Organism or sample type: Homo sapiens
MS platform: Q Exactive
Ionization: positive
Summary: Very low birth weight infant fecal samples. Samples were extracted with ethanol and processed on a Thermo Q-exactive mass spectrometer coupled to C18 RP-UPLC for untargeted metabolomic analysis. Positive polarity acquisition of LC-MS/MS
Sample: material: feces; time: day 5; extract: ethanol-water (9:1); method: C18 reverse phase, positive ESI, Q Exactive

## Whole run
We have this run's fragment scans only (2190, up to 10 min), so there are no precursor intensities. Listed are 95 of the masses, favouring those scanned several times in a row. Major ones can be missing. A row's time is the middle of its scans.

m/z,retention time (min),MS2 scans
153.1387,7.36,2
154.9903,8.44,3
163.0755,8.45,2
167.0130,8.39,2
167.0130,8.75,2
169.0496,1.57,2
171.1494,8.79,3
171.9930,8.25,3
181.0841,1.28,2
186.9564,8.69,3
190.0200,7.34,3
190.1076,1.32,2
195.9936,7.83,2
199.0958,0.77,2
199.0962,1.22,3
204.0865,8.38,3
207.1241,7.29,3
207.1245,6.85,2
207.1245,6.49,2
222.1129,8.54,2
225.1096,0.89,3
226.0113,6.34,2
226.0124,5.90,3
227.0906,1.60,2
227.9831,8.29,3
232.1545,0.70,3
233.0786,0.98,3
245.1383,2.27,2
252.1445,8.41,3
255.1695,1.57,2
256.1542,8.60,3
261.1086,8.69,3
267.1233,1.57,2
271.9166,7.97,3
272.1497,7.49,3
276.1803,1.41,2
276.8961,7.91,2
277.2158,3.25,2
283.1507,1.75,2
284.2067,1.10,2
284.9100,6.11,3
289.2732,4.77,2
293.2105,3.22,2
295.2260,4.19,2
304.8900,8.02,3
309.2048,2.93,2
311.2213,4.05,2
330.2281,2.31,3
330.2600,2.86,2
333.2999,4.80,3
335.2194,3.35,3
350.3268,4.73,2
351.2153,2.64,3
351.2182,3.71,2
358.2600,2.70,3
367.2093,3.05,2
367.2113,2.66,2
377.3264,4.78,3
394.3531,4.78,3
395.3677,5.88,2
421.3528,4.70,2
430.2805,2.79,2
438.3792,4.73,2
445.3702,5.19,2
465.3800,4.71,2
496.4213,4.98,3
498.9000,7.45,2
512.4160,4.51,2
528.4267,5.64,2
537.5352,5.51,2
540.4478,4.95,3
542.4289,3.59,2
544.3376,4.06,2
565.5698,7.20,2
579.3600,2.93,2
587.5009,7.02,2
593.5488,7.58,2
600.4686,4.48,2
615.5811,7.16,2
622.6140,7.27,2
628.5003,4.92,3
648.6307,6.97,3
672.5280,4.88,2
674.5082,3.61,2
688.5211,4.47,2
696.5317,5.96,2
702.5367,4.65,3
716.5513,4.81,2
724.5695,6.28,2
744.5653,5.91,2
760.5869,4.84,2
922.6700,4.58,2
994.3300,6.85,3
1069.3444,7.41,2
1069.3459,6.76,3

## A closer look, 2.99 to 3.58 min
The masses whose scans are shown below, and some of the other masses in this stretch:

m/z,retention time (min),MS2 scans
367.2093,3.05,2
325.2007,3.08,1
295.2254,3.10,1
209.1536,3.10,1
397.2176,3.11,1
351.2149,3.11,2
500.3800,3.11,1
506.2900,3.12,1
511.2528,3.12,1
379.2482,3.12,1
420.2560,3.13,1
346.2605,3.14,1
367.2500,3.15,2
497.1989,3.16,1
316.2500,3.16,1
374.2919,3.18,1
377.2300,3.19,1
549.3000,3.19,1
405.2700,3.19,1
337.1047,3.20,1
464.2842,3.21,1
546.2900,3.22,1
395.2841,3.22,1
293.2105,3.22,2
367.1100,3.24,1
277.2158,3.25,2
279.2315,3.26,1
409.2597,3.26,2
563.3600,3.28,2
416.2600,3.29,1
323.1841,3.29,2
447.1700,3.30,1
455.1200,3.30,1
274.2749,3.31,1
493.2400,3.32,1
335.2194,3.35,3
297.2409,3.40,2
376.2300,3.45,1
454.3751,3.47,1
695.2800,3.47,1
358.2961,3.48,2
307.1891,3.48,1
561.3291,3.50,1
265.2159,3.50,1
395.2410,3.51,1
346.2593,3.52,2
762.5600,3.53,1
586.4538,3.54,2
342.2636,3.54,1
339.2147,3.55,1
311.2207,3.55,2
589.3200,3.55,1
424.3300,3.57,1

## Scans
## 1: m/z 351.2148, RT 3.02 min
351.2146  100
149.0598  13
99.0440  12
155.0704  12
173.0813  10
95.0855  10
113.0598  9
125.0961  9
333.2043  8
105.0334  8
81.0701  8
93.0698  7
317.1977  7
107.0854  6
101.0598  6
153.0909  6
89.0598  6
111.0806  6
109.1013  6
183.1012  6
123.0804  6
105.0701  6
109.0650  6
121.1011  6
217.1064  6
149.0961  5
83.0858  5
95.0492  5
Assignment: Ion C18H32NaO5+, likely [M+Na]+ of C18H32O5; structure open.
Assigned peaks: 81.0701 C6H9+; 83.0858 C6H11+; 93.0698 C7H9+; 95.0492 C6H7O+; 95.0855 C7H11+; 99.0440 C5H7O2+; 101.0598 C5H9O2+; 105.0334 C7H5O+; 105.0701 C8H9+; 107.0854 C8H11+; 109.0650 C7H9O+; 109.1013 C8H13+; 111.0806 C7H11O+; 113.0598 C6H9O2+; 121.1011 C9H13+; 123.0804 C8H11O+; 125.0961 C8H13O+; 149.0598 C9H9O2+; 149.0961 C10H13O+; 153.0909 C9H13O2+; 155.0704 C8H11O3+; 173.0813 C8H13O4+; 183.1012 C10H15O3+; 217.1064 C10H17O5+; 333.2043 C18H30NaO4+ (H2O lost); 351.2146 C18H32NaO5+ (precursor)

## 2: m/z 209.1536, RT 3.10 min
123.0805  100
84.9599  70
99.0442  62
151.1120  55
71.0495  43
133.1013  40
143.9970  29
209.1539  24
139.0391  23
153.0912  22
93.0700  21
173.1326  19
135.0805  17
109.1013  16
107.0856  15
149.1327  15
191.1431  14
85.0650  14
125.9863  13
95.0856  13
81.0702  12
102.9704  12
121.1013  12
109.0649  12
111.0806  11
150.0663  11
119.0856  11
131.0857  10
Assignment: Ion C13H21O2+, likely [M+H]+ of C13H20O2; structure open.
Possible structures for C13H20O2 [M+H]+ (probability): CC(=O)C=CC12OC1(C)CCCC2(C)C, p=0.11; 3,5,5-trimethyl-4-(3-oxobutyl)cyclohex-2-en-1-one, CC(=O)CCC1C(C)=CC(=O)CC1(C)C, p=0.09; none of these, p=0.80
Assigned peaks: 71.0495 C4H7O+; 81.0702 C6H9+; 85.0650 C5H9O+; 93.0700 C7H9+; 95.0856 C7H11+; 99.0442 C5H7O2+; 107.0856 C8H11+; 109.0649 C7H9O+; 109.1013 C8H13+; 111.0806 C7H11O+ (C6H10O lost); 119.0856 C9H11+ (C4H10O2 lost); 121.1013 C9H13+ (C4H8O2 lost); 123.0805 C8H11O+ (C5H10O lost); 131.0857 C10H11+; 133.1013 C10H13+ (C3H8O2 lost); 135.0805 C9H11O+ (C4H10O lost); 149.1327 C11H17+ (C2H4O2 lost); 151.1120 C10H15O+ (C3H6O lost); 153.0912 C9H13O2+ (C4H8 lost); 173.1326 C13H17+ (2 H2O lost); 191.1431 C13H19O+ (H2O lost); 209.1539 C13H21O2+ (precursor)

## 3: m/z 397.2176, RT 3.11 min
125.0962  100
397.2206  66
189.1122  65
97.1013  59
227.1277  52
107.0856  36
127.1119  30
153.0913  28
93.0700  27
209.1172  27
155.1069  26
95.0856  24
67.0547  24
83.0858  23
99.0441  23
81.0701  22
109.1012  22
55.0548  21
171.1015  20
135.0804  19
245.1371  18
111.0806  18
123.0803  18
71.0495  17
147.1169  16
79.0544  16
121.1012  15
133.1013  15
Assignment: Small ions: 147.1169 C11H15+, 133.1013 C10H13+, 121.1012 C9H13+, 109.1012 C8H13+, 107.0856 C8H11+, 97.1013 C7H13+, 95.0856 C7H11+, 93.0700 C7H9+, 83.0858 C6H11+, 81.0701 C6H9+, 79.0544 C6H7+, 71.0495 C4H7O+, 67.0547 C5H7+, 55.0548 C4H7+.

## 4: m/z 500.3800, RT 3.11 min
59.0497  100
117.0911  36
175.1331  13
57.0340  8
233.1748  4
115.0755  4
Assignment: Likely PPG (8), CC(O)COC(C)COC(C)COC(C)COC(C)COC(C)COC(C)COC(C)CO (C24H50O9, [M+NH4]+). Likely class: Organooxygen compounds.
Possible structures for C24H50O9 [M+NH4]+ (probability): PPG (8), CC(O)COC(C)COC(C)COC(C)COC(C)COC(C)COC(C)COC(C)CO, p=0.72; CC(O)COC(C)COC(C)COC(C)COCC(C)OCC(C)OCC(C)OCC(C)O, p=0.06; none of these, p=0.22
Assigned peaks: 57.0340 C3H5O+; 59.0497 C3H7O+; 117.0911 C6H13O2+; 175.1331 C9H19O3+

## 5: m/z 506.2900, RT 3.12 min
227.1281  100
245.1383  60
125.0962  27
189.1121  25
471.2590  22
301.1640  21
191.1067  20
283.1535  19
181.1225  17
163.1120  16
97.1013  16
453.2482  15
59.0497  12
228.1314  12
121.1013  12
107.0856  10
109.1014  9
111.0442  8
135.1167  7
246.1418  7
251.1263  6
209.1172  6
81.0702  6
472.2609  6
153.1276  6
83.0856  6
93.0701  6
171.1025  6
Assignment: Small ions: 171.1025 C9H15O3+, 135.1167 C10H15+, 121.1013 C9H13+, 109.1014 C8H13+, 107.0856 C8H11+, 97.1013 C7H13+, 93.0701 C7H9+, 83.0856 C6H11+, 81.0702 C6H9+, 59.0497 C3H7O+.

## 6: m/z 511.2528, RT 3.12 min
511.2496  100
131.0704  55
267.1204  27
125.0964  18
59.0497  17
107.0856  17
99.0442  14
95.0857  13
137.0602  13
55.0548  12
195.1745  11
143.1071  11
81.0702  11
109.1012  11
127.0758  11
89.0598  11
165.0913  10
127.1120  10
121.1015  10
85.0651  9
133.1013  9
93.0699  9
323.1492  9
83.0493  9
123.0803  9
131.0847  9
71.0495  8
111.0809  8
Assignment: Ion C24H40NaO10+, likely [M+Na]+ of C24H40O10; structure open. Another ion of the same compound would help confirm this.
Assigned peaks: 55.0548 C4H7+; 59.0497 C3H7O+; 71.0495 C4H7O+; 81.0702 C6H9+; 83.0493 C5H7O+; 85.0651 C5H9O+; 89.0598 C4H9O2+; 93.0699 C7H9+; 95.0857 C7H11+; 99.0442 C5H7O2+; 107.0856 C8H11+; 109.1012 C8H13+; 111.0809 C7H11O+; 121.1015 C9H13+; 123.0803 C8H11O+; 125.0964 C8H13O+; 127.0758 C7H11O2+; 127.1120 C8H15O+; 131.0704 C6H11O3+; 131.0847 C10H11+; 133.1013 C10H13+; 137.0602 C8H9O2+; 143.1071 C8H15O2+; 165.0913 C10H13O2+; 195.1745 C13H23O+; 267.1204 C12H20NaO5+; 323.1492 C17H23O6+; 511.2496 C24H40NaO10+ (precursor)

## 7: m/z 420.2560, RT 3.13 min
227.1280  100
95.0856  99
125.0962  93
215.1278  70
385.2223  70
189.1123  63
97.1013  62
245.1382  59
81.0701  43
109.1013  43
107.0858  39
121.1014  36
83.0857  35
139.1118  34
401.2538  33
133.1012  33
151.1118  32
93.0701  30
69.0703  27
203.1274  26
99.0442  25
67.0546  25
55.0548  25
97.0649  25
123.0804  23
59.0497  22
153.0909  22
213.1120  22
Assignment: Small ions: 133.1012 C10H13+, 121.1014 C9H13+, 109.1013 C8H13+, 107.0858 C8H11+, 97.1013 C7H13+, 95.0856 C7H11+, 93.0701 C7H9+, 83.0857 C6H11+, 81.0701 C6H9+, 69.0703 C5H9+, 67.0546 C5H7+, 59.0497 C3H7O+, 55.0548 C4H7+.

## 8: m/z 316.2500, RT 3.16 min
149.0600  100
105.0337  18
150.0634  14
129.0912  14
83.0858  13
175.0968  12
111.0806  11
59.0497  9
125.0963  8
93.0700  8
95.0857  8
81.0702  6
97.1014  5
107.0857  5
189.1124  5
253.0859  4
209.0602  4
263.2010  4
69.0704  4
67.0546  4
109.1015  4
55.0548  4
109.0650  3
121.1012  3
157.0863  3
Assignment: Ion formula probably C17H34NO4+. A better scan would help confirm this.
Assigned peaks: 59.0497 C3H7O+; 69.0704 C5H9+; 81.0702 C6H9+; 83.0858 C6H11+; 93.0700 C7H9+; 95.0857 C7H11+; 97.1014 C7H13+; 105.0337 C7H5O+; 107.0857 C8H11+; 111.0806 C7H11O+; 125.0963 C8H13O+; 129.0912 C7H13O2+; 149.0600 C9H9O2+; 175.0968 C8H15O4+; 189.1124 C9H17O4+; 263.2010 C17H27O2+ (2 H2O + NH3 lost)

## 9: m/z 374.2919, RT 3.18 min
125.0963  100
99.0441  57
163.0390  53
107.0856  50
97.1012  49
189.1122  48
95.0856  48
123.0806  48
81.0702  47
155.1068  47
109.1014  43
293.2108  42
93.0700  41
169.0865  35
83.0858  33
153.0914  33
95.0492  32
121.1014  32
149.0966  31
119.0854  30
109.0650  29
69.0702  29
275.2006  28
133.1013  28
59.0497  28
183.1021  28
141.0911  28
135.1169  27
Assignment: Small ions: 149.0966 C10H13O+, 135.1169 C10H15+, 133.1013 C10H13+, 121.1014 C9H13+, 119.0854 C9H11+, 109.1014 C8H13+, 107.0856 C8H11+, 97.1012 C7H13+, 95.0856 C7H11+, 93.0700 C7H9+, 83.0858 C6H11+, 81.0702 C6H9+, 69.0702 C5H9+, 59.0497 C3H7O+.

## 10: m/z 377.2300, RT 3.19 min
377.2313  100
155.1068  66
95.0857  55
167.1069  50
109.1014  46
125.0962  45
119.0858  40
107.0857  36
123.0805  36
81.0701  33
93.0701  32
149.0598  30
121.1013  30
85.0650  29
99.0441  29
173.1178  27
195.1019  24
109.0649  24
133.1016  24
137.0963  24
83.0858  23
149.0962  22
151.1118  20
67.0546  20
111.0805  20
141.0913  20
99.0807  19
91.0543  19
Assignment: Ion formula probably C22H33O5+. A better scan would help confirm this.
Assigned peaks: 67.0546 C5H7+; 81.0701 C6H9+; 83.0858 C6H11+; 85.0650 C5H9O+; 91.0543 C7H7+; 93.0701 C7H9+; 95.0857 C7H11+; 99.0441 C5H7O2+; 99.0807 C6H11O+; 107.0857 C8H11+; 109.0649 C7H9O+; 109.1014 C8H13+; 111.0805 C7H11O+; 119.0858 C9H11+; 121.1013 C9H13+; 123.0805 C8H11O+; 125.0962 C8H13O+; 133.1016 C10H13+; 137.0963 C9H13O+; 141.0913 C8H13O2+; 149.0598 C9H9O2+; 149.0962 C10H13O+; 151.1118 C10H15O+; 155.1068 C9H15O2+; 167.1069 C10H15O2+; 173.1178 C9H17O3+; 195.1019 C11H15O3+; 377.2313 C22H33O5+ (precursor)

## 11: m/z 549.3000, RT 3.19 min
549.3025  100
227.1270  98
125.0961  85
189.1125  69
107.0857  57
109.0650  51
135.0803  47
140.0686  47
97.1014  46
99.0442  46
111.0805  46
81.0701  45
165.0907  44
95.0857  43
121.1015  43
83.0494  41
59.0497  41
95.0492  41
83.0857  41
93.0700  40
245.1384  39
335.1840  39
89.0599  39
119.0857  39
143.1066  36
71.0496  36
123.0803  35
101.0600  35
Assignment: Formula candidates: C29H45N2O6S+, score 0.11. Small ions: 121.1015 C9H13+, 119.0857 C9H11+, 107.0857 C8H11+, 101.0600 C5H9O2+, 97.1014 C7H13+, 95.0857 C7H11+, 93.0700 C7H9+, 89.0599 C4H9O2+, 83.0857 C6H11+, 81.0701 C6H9+, 71.0496 C4H7O+, 59.0497 C3H7O+.

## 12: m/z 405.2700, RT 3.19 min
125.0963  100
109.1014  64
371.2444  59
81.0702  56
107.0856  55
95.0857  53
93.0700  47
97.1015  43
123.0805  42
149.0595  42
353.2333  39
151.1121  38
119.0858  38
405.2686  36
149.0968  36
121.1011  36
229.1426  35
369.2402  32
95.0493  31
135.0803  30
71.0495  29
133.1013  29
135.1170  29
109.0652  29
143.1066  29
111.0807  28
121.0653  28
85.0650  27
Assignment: Small ions: 149.0968 C10H13O+, 135.1170 C10H15+, 133.1013 C10H13+, 121.1011 C9H13+, 121.0653 C8H9O+, 119.0858 C9H11+, 109.1014 C8H13+, 109.0652 C7H9O+, 107.0856 C8H11+, 97.1015 C7H13+, 95.0857 C7H11+, 93.0700 C7H9+, 81.0702 C6H9+, 71.0495 C4H7O+.

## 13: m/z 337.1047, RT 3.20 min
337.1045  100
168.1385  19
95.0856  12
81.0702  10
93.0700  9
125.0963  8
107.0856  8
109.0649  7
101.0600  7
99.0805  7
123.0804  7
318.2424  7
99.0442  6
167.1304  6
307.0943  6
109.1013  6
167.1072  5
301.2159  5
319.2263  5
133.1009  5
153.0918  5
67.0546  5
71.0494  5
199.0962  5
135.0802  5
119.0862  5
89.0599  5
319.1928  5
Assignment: Ion C18H18NaO5+, likely [M+Na]+ of C18H18O5; structure open.
Assigned peaks: 67.0546 C5H7+; 71.0494 C4H7O+; 81.0702 C6H9+; 93.0700 C7H9+; 95.0856 C7H11+; 99.0442 C5H7O2+; 99.0805 C6H11O+; 101.0600 C5H9O2+; 107.0856 C8H11+; 109.0649 C7H9O+; 109.1013 C8H13+; 119.0862 C9H11+; 123.0804 C8H11O+; 125.0963 C8H13O+; 133.1009 C10H13+; 135.0802 C9H11O+; 153.0918 C9H13O2+; 167.1072 C10H15O2+; 199.0962 C10H15O4+; 307.0943 C17H16NaO4+ (CH2O lost); 337.1045 C18H18NaO5+ (precursor)

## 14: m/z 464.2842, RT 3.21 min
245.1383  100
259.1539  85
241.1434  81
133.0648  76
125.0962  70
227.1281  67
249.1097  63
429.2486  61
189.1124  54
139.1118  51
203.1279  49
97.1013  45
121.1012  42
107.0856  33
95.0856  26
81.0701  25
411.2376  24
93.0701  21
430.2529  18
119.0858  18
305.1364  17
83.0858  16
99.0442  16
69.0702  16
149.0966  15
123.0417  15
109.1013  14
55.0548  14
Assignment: Ion formula probably C22H42NO9+.
Assigned peaks: 55.0548 C4H7+; 69.0702 C5H9+; 81.0701 C6H9+; 83.0858 C6H11+; 93.0701 C7H9+; 95.0856 C7H11+; 97.1013 C7H13+; 99.0442 C5H7O2+; 107.0856 C8H11+; 109.1013 C8H13+; 119.0858 C9H11+; 121.1012 C9H13+; 125.0962 C8H13O+; 133.0648 C9H9O+; 139.1118 C9H15O+; 149.0966 C10H13O+; 189.1124 C9H17O4+; 203.1279 C10H19O4+; 227.1281 C12H19O4+; 241.1434 C13H21O4+; 245.1383 C12H21O5+; 259.1539 C13H23O5+; 411.2376 C22H35O7+ (2 H2O + NH3 lost); 429.2486 C22H37O8+ (H2O + NH3 lost)

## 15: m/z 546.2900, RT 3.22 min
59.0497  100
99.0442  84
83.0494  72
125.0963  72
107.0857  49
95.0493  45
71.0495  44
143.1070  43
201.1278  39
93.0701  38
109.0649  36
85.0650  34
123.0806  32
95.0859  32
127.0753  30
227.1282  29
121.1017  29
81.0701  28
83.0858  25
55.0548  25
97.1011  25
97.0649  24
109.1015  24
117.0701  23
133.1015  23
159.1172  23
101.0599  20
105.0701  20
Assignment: Ion formula probably C24H45NNaO11+. Another ion of the same compound would help confirm this.
Assigned peaks: 55.0548 C4H7+; 59.0497 C3H7O+; 71.0495 C4H7O+; 81.0701 C6H9+; 83.0494 C5H7O+; 83.0858 C6H11+; 85.0650 C5H9O+; 93.0701 C7H9+; 95.0493 C6H7O+; 95.0859 C7H11+; 97.0649 C6H9O+; 97.1011 C7H13+; 99.0442 C5H7O2+; 101.0599 C5H9O2+; 105.0701 C8H9+; 107.0857 C8H11+; 109.0649 C7H9O+; 109.1015 C8H13+; 117.0701 C9H9+; 121.1017 C9H13+; 123.0806 C8H11O+; 125.0963 C8H13O+; 127.0753 C7H11O2+; 133.1015 C10H13+; 143.1070 C8H15O2+; 159.1172 C12H15+; 201.1278 C14H17O+; 227.1282 C12H19O4+

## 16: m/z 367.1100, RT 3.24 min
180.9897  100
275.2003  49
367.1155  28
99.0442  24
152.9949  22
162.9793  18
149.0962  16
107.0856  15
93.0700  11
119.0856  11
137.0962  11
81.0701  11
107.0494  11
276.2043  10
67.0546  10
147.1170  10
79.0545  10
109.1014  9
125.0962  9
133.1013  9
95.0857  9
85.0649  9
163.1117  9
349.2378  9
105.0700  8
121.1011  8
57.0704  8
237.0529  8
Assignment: Small ions: 147.1170 C11H15+, 133.1013 C10H13+, 121.1011 C9H13+, 119.0856 C9H11+, 109.1014 C8H13+, 107.0856 C8H11+, 105.0700 C8H9+, 95.0857 C7H11+, 93.0700 C7H9+, 81.0701 C6H9+, 79.0545 C6H7+, 67.0546 C5H7+, 57.0704 C4H9+.

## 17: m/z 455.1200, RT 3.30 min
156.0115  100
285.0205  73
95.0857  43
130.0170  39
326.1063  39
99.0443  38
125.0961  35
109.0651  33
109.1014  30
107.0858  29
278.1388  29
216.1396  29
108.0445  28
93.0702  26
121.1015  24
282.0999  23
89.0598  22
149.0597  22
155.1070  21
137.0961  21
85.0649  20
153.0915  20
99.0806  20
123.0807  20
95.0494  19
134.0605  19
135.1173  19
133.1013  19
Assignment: Small ions: 135.1173 C10H15+, 133.1013 C10H13+, 121.1015 C9H13+, 109.1014 C8H13+, 107.0858 C8H11+, 95.0857 C7H11+, 93.0702 C7H9+, 89.0598 C4H9O2+.

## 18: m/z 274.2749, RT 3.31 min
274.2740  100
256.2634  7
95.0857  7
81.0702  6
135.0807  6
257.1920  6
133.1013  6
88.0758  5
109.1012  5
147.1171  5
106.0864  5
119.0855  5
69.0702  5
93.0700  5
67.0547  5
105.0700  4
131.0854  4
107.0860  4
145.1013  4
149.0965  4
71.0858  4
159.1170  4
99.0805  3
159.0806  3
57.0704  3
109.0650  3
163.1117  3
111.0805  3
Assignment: Ion formula probably C16H36NO2+.
Assigned peaks: 57.0704 C4H9+; 67.0547 C5H7+; 69.0702 C5H9+; 71.0858 C5H11+; 81.0702 C6H9+; 88.0758 C4H10NO+; 93.0700 C7H9+; 95.0857 C7H11+; 99.0805 C6H11O+; 106.0864 C4H12NO2+; 107.0860 C8H11+; 109.1012 C8H13+; 111.0805 C7H11O+; 256.2634 C16H34NO+ (H2O lost); 274.2740 C16H36NO2+ (precursor)

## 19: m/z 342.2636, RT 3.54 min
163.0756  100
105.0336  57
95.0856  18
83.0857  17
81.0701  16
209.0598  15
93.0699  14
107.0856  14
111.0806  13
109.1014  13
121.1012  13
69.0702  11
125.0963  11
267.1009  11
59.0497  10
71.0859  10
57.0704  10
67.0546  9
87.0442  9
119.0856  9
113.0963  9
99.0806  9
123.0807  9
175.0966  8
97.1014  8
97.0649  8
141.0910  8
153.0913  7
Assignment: The ion is C19H36NO4+.
Assigned peaks: 57.0704 C4H9+; 59.0497 C3H7O+; 67.0546 C5H7+; 69.0702 C5H9+; 71.0859 C5H11+; 81.0701 C6H9+; 83.0857 C6H11+; 87.0442 C4H7O2+; 93.0699 C7H9+; 95.0856 C7H11+; 97.0649 C6H9O+; 97.1014 C7H13+; 99.0806 C6H11O+; 105.0336 C7H5O+; 107.0856 C8H11+; 109.1014 C8H13+; 111.0806 C7H11O+; 113.0963 C7H13O+; 119.0856 C9H11+; 121.1012 C9H13+; 123.0807 C8H11O+; 125.0963 C8H13O+; 141.0910 C8H13O2+; 153.0913 C9H13O2+; 163.0756 C10H11O2+; 175.0966 C8H15O4+

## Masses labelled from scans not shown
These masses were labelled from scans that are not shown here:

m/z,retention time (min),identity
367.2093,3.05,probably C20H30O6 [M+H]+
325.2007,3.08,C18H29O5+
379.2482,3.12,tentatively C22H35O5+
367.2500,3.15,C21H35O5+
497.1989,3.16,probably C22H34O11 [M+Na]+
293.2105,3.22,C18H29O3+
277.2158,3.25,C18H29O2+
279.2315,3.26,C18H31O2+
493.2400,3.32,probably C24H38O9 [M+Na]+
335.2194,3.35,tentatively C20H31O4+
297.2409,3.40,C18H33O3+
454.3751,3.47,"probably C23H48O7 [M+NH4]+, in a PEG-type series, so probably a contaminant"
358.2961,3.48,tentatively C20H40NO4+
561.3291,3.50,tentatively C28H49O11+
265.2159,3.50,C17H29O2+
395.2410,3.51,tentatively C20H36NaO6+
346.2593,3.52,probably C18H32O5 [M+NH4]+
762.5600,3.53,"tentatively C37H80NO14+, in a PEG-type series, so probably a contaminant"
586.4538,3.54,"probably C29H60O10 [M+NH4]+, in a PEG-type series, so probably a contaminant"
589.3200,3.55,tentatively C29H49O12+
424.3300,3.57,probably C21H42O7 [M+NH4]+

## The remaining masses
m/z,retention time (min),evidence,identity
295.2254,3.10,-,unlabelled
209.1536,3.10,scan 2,probably C13H20O2 [M+H]+
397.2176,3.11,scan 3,unlabelled
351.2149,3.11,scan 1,probably C18H32O5 [M+Na]+
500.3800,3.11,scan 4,"likely PPG (8), C24H50O9 [M+NH4]+, usually a lab contaminant"
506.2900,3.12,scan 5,unlabelled
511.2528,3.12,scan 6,probably C24H40O10 [M+Na]+
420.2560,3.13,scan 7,unlabelled
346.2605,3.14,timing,probably [M+NH4]+ of the molecule that gives 351.2149 (C18H32O5)
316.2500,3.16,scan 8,tentatively C17H34NO4+
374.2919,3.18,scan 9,unlabelled
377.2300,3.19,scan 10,tentatively C22H33O5+
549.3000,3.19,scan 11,unlabelled
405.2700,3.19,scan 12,unlabelled
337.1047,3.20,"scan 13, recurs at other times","probably C18H18O5 [M+Na]+ (perhaps background, or a peak's tail)"
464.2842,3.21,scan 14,tentatively C22H42NO9+
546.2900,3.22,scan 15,tentatively C24H45NNaO11+
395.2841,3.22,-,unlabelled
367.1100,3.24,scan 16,unlabelled
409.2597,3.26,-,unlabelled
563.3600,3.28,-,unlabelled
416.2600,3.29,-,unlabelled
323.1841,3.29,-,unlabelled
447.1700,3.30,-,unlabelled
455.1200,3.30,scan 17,unlabelled
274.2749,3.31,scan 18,tentatively C16H36NO2+
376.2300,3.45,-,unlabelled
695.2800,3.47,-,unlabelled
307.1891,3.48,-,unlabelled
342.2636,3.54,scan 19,C19H36NO4+
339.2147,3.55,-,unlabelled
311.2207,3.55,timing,probably [M+H-H2O]+ of the molecule that gives 346.2593 (C18H32O5)

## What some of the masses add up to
- At 3.11 min, 2 masses probably come from one molecule, C18H32O5: 351.2149 [M+Na]+ and 346.2605 [M+NH4]+.
- At 3.52 min, 2 masses probably come from one molecule, C18H32O5: 346.2593 [M+NH4]+ and 311.2207 [M+H-H2O]+.